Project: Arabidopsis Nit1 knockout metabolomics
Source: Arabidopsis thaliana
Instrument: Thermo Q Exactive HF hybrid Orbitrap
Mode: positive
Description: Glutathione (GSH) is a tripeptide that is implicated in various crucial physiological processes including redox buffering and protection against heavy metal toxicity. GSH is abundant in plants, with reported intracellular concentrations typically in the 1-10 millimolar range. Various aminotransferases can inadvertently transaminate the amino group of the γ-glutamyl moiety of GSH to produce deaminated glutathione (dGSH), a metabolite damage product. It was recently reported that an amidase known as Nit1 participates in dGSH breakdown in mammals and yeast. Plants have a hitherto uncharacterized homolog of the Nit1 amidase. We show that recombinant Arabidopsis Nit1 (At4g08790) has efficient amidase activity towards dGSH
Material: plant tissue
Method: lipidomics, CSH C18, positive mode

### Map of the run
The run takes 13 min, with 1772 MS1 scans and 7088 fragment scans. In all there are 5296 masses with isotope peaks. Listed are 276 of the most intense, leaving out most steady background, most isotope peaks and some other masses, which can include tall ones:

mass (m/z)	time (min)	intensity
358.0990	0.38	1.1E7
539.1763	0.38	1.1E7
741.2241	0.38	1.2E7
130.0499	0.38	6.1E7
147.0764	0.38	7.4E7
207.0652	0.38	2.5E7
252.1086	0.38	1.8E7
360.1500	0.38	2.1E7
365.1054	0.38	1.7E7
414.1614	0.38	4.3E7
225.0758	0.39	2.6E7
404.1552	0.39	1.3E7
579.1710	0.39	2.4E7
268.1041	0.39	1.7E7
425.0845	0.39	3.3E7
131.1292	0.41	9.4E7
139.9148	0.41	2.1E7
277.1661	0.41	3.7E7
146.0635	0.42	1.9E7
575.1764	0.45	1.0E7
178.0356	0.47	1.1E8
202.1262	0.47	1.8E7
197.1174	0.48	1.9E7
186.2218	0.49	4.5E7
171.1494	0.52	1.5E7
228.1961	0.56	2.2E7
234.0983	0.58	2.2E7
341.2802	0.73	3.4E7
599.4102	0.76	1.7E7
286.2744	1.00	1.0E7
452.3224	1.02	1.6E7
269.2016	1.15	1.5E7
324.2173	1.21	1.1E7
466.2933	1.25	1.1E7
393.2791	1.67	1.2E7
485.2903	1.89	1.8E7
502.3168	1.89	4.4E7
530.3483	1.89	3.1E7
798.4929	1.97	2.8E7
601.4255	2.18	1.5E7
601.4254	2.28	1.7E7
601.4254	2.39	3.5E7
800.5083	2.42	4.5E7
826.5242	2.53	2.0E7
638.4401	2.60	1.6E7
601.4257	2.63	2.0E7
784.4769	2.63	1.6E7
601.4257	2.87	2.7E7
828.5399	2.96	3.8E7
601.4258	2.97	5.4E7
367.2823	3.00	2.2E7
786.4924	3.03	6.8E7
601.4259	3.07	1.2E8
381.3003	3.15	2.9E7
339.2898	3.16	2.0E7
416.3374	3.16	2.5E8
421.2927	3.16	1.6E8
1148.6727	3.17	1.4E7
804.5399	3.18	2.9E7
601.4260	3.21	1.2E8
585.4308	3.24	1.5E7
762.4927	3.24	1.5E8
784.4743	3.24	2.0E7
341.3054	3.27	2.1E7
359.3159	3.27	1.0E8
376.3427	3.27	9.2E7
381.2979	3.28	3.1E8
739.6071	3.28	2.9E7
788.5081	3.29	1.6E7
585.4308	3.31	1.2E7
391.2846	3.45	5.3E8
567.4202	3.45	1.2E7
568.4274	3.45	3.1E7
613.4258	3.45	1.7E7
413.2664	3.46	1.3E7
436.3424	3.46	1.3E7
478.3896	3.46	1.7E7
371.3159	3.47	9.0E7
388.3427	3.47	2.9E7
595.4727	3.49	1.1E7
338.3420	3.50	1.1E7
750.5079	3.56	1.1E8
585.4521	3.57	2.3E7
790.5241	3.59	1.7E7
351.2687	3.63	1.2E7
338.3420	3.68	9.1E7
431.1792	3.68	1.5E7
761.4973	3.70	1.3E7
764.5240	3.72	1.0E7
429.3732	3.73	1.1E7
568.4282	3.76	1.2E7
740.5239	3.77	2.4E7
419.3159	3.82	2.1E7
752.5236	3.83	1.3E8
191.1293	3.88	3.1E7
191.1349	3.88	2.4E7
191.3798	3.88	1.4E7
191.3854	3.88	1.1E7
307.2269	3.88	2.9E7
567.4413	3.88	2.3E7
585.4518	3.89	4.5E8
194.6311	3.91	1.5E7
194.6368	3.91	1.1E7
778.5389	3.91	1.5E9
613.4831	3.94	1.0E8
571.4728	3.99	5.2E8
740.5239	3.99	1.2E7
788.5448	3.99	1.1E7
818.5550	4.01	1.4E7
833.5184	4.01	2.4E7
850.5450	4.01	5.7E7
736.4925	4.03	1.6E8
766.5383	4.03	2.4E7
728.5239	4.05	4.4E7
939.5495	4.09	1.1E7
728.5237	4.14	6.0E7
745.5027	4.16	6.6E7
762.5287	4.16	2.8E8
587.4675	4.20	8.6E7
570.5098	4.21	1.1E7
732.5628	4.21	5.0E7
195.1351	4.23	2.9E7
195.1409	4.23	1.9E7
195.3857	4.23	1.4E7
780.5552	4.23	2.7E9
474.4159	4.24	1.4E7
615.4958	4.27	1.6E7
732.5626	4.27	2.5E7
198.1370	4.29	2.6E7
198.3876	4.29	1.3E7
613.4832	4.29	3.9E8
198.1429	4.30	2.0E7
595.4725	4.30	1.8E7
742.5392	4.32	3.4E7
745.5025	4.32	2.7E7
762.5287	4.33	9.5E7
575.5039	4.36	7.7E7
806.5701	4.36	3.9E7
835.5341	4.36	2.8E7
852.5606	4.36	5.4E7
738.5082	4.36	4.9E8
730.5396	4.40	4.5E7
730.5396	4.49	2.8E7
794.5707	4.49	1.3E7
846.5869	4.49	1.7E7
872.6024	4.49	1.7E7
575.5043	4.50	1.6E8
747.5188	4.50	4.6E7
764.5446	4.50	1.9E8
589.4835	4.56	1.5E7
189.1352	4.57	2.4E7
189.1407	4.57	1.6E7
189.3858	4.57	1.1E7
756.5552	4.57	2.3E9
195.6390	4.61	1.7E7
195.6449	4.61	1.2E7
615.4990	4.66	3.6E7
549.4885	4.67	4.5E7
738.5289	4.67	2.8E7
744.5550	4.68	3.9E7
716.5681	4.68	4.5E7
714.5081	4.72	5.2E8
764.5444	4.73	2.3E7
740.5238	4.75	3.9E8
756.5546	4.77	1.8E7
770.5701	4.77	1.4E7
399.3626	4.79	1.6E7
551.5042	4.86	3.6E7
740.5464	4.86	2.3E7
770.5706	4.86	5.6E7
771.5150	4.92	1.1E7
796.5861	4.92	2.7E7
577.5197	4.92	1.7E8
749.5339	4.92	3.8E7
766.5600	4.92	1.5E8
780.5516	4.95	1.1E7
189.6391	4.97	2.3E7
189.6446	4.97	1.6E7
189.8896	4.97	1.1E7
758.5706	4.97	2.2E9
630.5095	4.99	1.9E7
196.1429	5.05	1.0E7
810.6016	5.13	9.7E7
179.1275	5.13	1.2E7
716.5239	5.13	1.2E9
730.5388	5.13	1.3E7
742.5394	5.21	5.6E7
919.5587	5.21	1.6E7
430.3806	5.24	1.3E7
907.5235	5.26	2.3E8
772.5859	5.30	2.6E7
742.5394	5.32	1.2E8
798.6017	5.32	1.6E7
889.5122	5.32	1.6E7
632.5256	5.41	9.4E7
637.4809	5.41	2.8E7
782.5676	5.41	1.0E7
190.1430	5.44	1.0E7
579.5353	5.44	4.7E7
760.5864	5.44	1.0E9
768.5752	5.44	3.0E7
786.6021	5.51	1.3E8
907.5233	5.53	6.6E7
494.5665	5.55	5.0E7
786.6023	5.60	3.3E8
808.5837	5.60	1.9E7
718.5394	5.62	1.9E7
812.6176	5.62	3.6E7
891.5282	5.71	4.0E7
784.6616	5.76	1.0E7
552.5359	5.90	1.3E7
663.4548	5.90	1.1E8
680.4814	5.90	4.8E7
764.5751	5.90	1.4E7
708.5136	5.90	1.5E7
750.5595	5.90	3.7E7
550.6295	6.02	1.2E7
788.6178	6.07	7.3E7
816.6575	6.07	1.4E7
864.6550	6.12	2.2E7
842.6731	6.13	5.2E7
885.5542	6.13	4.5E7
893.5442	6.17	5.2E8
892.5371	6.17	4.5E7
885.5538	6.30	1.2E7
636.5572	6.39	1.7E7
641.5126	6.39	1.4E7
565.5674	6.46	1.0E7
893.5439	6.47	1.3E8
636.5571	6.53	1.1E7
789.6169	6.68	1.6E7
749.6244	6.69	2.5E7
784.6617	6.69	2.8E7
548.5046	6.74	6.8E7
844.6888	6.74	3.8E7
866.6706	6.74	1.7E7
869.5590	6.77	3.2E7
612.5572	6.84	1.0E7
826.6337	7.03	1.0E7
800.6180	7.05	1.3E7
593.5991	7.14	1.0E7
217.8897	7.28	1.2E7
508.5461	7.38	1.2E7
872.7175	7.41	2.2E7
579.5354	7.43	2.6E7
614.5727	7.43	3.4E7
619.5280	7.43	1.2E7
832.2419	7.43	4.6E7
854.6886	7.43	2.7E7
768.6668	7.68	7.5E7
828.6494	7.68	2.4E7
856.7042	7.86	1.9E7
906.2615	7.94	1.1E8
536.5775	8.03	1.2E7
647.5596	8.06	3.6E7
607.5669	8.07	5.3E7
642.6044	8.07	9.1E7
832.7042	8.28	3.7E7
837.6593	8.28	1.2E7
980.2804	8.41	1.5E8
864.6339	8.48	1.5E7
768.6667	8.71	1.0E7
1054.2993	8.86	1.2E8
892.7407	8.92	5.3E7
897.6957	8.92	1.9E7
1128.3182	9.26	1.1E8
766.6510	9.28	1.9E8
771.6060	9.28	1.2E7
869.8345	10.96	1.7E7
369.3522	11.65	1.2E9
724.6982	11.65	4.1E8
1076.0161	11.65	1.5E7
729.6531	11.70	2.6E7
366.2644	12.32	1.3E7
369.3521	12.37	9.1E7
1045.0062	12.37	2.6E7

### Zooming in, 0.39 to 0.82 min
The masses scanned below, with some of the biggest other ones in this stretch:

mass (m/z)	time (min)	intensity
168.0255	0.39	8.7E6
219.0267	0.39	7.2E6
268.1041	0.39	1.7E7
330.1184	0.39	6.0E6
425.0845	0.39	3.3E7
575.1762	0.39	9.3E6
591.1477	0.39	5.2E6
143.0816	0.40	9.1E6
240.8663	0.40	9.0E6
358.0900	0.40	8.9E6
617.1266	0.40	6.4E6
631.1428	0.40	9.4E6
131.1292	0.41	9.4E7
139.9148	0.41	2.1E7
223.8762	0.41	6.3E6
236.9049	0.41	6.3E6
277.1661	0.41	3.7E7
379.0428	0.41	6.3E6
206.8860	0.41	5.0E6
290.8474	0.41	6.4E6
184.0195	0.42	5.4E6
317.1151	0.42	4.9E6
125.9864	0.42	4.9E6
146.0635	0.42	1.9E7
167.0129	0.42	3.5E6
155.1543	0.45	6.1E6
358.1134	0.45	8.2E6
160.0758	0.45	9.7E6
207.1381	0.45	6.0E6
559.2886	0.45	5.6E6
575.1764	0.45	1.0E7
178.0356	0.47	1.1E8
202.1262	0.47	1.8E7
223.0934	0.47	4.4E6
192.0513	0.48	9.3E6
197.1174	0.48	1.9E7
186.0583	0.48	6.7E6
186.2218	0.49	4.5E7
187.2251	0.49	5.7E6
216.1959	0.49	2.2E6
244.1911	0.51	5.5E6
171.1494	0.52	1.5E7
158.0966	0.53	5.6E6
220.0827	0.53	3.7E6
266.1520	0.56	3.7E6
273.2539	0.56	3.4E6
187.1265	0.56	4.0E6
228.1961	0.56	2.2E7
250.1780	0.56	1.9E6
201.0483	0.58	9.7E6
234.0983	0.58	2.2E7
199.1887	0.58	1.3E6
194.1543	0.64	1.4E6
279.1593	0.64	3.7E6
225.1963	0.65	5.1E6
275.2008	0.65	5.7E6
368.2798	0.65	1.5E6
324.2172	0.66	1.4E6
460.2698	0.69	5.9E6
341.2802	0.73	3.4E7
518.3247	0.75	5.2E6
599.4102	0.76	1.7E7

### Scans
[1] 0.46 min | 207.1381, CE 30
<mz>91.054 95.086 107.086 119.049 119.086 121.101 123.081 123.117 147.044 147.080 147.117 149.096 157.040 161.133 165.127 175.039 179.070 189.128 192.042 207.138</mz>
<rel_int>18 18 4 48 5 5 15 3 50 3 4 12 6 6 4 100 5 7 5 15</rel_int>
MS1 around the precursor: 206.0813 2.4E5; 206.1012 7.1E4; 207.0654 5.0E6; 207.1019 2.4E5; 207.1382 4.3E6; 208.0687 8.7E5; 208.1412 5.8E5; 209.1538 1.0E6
The ion is C13H19O2+. May be an in-source fragment. The spectrum may be mixed.

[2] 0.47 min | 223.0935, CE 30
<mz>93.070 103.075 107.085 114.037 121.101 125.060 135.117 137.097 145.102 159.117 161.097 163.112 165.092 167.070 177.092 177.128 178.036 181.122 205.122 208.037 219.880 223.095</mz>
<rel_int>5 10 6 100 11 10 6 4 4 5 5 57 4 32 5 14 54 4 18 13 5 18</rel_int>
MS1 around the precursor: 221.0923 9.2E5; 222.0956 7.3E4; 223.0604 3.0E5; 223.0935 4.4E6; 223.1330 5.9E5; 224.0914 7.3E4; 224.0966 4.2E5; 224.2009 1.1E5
Best ion formula, uncertain: C8H19N2OS2+.

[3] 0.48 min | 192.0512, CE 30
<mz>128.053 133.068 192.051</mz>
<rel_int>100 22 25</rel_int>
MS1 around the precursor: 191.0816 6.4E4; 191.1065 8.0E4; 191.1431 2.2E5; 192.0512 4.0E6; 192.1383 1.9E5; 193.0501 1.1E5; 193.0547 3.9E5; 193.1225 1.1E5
Likely 1-isothiocyanato-5-(methylsulfinyl)pentane, C[S+]([O-])CCCCCN=C=S (C7H13NOS2, [M+H]+). Likely class: Sulfoxides.
Assigned peaks:
192.051: precursor
133.068: C6H13OS+ (*CCCCC[S+](C)[O-])
128.053: C6H10NS+ (*CCCCCN=C=S)
Possible structures for C7H13NOS2 [M+H]+ (probability):
74% 1-isothiocyanato-5-(methylsulfinyl)pentane, C[S+]([O-])CCCCCN=C=S
26% none of these

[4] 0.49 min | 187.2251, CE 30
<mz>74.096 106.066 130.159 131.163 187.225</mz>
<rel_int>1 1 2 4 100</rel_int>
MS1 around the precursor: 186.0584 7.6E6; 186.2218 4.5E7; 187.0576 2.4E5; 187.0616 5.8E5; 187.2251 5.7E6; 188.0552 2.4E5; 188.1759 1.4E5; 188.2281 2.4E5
The ion is C12H28N+. The selected precursor is its M+1 isotope peak.

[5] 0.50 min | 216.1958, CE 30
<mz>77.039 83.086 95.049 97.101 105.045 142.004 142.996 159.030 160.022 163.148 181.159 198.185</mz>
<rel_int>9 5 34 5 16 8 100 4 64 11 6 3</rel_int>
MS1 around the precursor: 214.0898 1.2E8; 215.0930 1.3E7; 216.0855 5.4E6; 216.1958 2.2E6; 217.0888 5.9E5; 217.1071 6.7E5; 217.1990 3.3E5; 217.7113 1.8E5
Best ion formula, uncertain: C12H26NO2+. Much of the strong signal is not assigned to this ion. The spectrum may be mixed.

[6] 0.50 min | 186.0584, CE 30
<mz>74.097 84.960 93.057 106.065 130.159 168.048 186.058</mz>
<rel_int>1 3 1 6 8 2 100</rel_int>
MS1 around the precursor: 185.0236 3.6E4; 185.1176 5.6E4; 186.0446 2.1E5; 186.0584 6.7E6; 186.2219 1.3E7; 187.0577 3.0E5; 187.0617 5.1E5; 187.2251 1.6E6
Best ion formula, uncertain: C8H12NO2S+. The spectrum may be mixed.

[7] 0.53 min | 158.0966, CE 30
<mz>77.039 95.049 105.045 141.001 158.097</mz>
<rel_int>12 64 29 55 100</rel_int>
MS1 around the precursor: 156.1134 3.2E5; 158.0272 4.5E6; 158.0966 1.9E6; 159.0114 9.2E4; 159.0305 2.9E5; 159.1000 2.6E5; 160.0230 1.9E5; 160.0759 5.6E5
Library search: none. No formula scored well. Small ions: 77.039 C6H5+. The spectrum may be mixed.

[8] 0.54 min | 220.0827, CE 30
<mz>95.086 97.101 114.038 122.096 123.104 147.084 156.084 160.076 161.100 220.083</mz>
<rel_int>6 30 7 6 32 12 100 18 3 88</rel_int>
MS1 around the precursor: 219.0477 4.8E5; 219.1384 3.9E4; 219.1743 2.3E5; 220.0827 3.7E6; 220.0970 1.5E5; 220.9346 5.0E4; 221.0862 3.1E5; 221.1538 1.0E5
Likely 7-Methylsulfinylheptyl isothiocyanate, C[S+]([O-])CCCCCCCN=C=S (C9H17NOS2, [M+H]+). Likely class: Sulfoxides.
Assigned peaks:
220.083: precursor
156.084: C8H14NS+ (*CCCCCCCN=C=S)
147.084: C7H15OS+ (*CCCCCC[S+](C)[O-])
122.096: C8H12N+
114.038: C5H8NS+ (*CCCCN=C=S)
97.101: C7H13+ (C2H5NOS2 lost)
95.086: C7H11+ (C2H7NOS2 lost)
Possible structures for C9H17NOS2 [M+H]+ (probability):
89% 7-Methylsulfinylheptyl isothiocyanate, C[S+]([O-])CCCCCCCN=C=S
11% none of these

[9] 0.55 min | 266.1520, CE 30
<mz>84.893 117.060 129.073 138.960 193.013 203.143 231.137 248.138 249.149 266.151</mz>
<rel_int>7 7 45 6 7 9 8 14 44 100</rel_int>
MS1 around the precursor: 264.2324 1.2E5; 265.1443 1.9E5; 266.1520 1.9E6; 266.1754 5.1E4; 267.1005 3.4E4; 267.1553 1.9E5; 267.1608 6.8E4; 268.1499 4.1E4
Likely siloxane background ion. This scan alone may not settle the call.

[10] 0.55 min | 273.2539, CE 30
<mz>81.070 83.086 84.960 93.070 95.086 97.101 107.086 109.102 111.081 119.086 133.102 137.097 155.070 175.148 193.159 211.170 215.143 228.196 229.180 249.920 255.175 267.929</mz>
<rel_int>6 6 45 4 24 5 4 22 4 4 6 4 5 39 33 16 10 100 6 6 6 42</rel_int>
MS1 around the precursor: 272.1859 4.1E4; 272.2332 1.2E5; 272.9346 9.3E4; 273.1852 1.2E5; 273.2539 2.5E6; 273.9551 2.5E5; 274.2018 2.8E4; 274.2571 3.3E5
Best ion formula, uncertain: C15H33N2O2+. Another ion of the same compound would help confirm this. Much of the strong signal is not assigned to this ion.

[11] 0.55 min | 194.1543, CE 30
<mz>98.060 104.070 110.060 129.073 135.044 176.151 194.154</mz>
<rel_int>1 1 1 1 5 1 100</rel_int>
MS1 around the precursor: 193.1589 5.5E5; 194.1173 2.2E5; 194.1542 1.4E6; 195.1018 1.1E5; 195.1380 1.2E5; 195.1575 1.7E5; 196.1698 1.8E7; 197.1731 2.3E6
The ion is C12H20NO+. Another ion of the same compound would help confirm this.

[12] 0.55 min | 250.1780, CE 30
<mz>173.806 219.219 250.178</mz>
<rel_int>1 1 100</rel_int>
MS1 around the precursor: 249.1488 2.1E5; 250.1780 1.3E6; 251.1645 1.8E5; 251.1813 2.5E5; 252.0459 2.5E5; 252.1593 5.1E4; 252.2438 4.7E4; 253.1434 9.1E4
The ion is C13H25NNaO2+. Another ion of the same compound would help confirm this.

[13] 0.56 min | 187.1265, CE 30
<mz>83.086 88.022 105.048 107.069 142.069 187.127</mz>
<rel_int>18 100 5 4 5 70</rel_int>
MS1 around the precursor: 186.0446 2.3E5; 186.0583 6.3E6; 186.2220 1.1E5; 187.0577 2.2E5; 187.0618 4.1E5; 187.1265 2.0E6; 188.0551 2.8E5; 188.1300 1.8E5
Likely 3-cyclohexyl-1,1-dimethylthiourea, CN(C)C(=S)NC1CCCCC1 (C9H18N2S, [M+H]+).
Assigned peaks:
187.127: precursor
142.069: C7H12NS+ (C2H7N lost)
105.048: C3H9N2S+ (C6H10 lost)
88.022: C3H6NS+ (C6H13N lost)
83.086: C6H11+ (*C1CCCCC1)
Possible structures for C9H18N2S [M+H]+ (probability):
75% 3-cyclohexyl-1,1-dimethylthiourea, CN(C)C(=S)NC1CCCCC1
25% none of these

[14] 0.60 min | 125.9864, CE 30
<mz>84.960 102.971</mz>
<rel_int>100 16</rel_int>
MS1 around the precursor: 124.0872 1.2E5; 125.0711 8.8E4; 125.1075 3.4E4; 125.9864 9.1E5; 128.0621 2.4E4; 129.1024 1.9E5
Likely calcium adduct ion: CaC3H4NO2+.

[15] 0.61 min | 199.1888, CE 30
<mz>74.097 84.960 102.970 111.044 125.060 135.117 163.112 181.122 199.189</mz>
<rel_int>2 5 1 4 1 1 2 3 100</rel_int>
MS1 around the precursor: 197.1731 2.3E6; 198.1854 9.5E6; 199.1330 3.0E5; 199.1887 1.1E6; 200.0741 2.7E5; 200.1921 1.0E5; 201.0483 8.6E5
Best ion formula, uncertain: C12H24NO+. The selected precursor is its M+1 isotope peak.

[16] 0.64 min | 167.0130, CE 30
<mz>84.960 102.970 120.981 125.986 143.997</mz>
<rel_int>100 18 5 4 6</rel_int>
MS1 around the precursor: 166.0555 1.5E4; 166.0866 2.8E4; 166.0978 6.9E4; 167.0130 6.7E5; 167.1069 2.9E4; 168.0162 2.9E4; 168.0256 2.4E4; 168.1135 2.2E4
Likely inorganic or metal-containing ion.

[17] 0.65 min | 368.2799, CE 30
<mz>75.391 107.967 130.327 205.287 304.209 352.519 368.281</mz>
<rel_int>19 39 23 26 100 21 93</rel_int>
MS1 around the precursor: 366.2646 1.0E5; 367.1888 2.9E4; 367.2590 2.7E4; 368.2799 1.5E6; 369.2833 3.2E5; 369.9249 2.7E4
Best ion formula, uncertain: C21H38NO4+. This scan alone may not settle the call. Much of the strong signal is not assigned to this ion.

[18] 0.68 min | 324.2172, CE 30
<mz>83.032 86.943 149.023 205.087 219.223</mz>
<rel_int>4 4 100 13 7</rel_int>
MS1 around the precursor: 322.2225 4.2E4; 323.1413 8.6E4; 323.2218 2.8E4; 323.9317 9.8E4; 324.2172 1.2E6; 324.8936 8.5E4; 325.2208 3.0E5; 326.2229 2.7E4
[M+NH4]+ of C18H26O4; probably Dipentyl phthalate, CCCCCOC(=O)c1ccccc1C(=O)OCCCCC or a near isomer. Likely class: Benzene and substituted derivatives.
Assigned peaks:
149.023: C8H5O3+

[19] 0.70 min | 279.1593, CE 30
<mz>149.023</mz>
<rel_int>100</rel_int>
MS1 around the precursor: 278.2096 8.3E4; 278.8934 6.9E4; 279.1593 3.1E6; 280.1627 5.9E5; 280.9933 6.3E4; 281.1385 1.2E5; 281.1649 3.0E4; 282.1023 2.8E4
C16H23O4+; most likely C16H22O4 as [M+H]+. No structure assigned.
Assigned peaks:
149.023: C8H5O3+ (C8H18O lost)
Possible structures for C16H22O4 [M+H]+ (probability):
41% Dibutyl phthalate, CCCCOC(=O)c1ccccc1C(=O)OCCCC
4% Octyl hydrogen phthalate, CCCCCCCCOC(=O)c1ccccc1C(=O)O
3% Diisobutyl phthalate, CC(C)COC(=O)c1ccccc1C(=O)OCC(C)C
52% none of these

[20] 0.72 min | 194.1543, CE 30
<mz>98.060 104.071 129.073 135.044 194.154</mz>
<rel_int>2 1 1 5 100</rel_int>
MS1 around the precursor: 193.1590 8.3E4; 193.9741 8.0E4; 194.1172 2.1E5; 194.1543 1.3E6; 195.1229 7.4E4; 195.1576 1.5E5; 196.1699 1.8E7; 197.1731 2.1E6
The ion is C12H20NO+. Another ion of the same compound would help confirm this.

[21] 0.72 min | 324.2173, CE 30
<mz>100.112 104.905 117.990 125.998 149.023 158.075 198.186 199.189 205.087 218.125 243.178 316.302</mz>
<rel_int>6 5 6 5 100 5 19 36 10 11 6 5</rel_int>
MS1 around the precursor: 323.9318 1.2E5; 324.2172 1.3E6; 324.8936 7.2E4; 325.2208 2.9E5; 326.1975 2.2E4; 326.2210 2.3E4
[M+NH4]+ of C18H26O4; a weak lead is 2-O-(3-methylbutyl) 1-O-pentyl benzene-1,2-dicarboxylate, CCCCCOC(=O)c1ccccc1C(=O)OCCC(C)C or something close to it. Likely class: Benzene and substituted derivatives.
Assigned peaks:
198.186: C12H24NO+ (C6H6O3 lost)
149.023: C8H5O3+

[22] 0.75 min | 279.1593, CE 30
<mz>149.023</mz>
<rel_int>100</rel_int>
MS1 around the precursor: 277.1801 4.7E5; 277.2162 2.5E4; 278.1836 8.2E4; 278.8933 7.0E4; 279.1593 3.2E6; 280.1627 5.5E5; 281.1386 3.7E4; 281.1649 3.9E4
[M+H]+ of C16H22O4; a weak lead is Dibutyl phthalate, CCCCOC(=O)c1ccccc1C(=O)OCCCC or something close to it. Likely class: Benzene and substituted derivatives.
Assigned peaks:
149.023: C8H5O3+ (C8H18O lost)
Possible structures for C16H22O4 [M+H]+ (probability):
47% Dibutyl phthalate, CCCCOC(=O)c1ccccc1C(=O)OCCCC
6% Diisobutyl phthalate, CC(C)COC(=O)c1ccccc1C(=O)OCC(C)C
5% Octyl hydrogen phthalate, CCCCCCCCOC(=O)c1ccccc1C(=O)O
42% none of these

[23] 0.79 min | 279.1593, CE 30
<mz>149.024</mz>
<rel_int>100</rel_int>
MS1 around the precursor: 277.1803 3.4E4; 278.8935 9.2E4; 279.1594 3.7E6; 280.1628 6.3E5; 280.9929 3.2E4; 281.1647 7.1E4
[M+H]+ of C16H22O4; a weak lead is Dibutyl phthalate, CCCCOC(=O)c1ccccc1C(=O)OCCCC or something close to it. Likely class: Benzene and substituted derivatives.
Assigned peaks:
149.024: C8H5O3+ (C8H18O lost)
Possible structures for C16H22O4 [M+H]+ (probability):
47% Dibutyl phthalate, CCCCOC(=O)c1ccccc1C(=O)OCCCC
5% Diisobutyl phthalate, CC(C)COC(=O)c1ccccc1C(=O)OCC(C)C
4% Octyl hydrogen phthalate, CCCCCCCCOC(=O)c1ccccc1C(=O)O
44% none of these

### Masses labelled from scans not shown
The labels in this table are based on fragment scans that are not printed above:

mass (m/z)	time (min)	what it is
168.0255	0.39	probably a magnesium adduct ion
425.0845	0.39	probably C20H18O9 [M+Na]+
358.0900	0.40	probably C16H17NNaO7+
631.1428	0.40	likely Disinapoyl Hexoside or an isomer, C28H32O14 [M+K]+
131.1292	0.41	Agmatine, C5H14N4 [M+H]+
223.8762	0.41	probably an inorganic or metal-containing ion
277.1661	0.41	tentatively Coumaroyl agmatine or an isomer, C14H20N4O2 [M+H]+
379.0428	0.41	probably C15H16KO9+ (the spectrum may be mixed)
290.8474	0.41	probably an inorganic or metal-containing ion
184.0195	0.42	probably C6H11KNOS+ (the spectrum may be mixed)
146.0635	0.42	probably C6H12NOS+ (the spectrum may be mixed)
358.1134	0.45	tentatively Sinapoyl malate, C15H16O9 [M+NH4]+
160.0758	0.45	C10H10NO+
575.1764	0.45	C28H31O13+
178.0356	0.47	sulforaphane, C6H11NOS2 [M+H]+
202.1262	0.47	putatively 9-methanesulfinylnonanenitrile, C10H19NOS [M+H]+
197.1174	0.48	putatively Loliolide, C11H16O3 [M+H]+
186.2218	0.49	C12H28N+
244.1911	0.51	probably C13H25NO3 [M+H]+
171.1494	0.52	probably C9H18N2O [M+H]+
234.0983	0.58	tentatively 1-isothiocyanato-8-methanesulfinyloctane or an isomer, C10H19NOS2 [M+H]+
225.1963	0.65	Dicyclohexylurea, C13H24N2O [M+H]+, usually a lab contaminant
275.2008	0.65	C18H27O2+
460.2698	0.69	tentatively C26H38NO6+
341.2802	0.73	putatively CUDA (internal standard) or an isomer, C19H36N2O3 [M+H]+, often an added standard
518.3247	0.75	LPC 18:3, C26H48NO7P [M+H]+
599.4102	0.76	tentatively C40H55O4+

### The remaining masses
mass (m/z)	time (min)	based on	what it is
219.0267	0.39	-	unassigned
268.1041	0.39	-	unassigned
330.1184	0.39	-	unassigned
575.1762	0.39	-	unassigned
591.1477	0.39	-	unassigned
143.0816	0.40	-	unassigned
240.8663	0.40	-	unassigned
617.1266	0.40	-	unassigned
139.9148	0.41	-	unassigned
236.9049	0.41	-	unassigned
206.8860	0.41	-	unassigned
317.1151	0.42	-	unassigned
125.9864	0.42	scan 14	probably a calcium adduct ion
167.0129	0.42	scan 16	probably an inorganic or metal-containing ion
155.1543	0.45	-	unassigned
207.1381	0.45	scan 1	probably C13H19O2+ (the spectrum may be mixed)
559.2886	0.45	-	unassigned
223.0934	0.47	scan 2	tentatively C8H19N2OS2+
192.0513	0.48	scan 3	likely 1-isothiocyanato-5-(methylsulfinyl)pentane, C7H13NOS2 [M+H]+
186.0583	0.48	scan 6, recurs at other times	tentatively C8H12NO2S+ (the spectrum may be mixed) (perhaps background, or a peak's tail)
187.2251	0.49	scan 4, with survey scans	probably an isotope peak of 186.2218
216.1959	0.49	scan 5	tentatively C12H26NO2+ (the spectrum may be mixed)
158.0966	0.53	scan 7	unassigned
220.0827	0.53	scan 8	likely 7-Methylsulfinylheptyl isothiocyanate, C9H17NOS2 [M+H]+
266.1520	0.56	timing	probably [M+K]+ of the molecule that gives 250.1780 (C13H25NO2)
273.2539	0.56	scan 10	tentatively C15H33N2O2+ (the spectrum may be mixed)
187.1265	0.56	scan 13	likely 3-cyclohexyl-1,1-dimethylthiourea, C9H18N2S [M+H]+
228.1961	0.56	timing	probably [M+H]+ of the molecule that gives 250.1780 (C13H25NO2)
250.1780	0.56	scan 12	probably C13H25NNaO2+, which with 228.1961 and 266.1520 fits [M+Na]+ of C13H25NO2
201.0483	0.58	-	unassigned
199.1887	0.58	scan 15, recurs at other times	perhaps an isotope peak of C12H24NO+ (perhaps background, or a peak's tail)
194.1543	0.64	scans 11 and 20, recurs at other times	probably C12H20NO+ (perhaps background, or a peak's tail)
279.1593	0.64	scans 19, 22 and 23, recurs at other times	tentatively Dibutyl phthalate or an isomer, C16H22O4 [M+H]+, usually a lab contaminant (perhaps background, or a peak's tail)
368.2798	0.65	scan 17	tentatively C21H38NO4+ (the spectrum may be mixed)
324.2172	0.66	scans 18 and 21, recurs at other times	likely Dipentyl phthalate or an isomer, C18H26O4 [M+NH4]+, usually a lab contaminant (perhaps background, or a peak's tail)

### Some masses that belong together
- At 0.56 min, 3 masses probably come from one molecule, C13H25NO2: 250.1780 [M+Na]+, 228.1961 [M+H]+ and 266.1520 [M+K]+.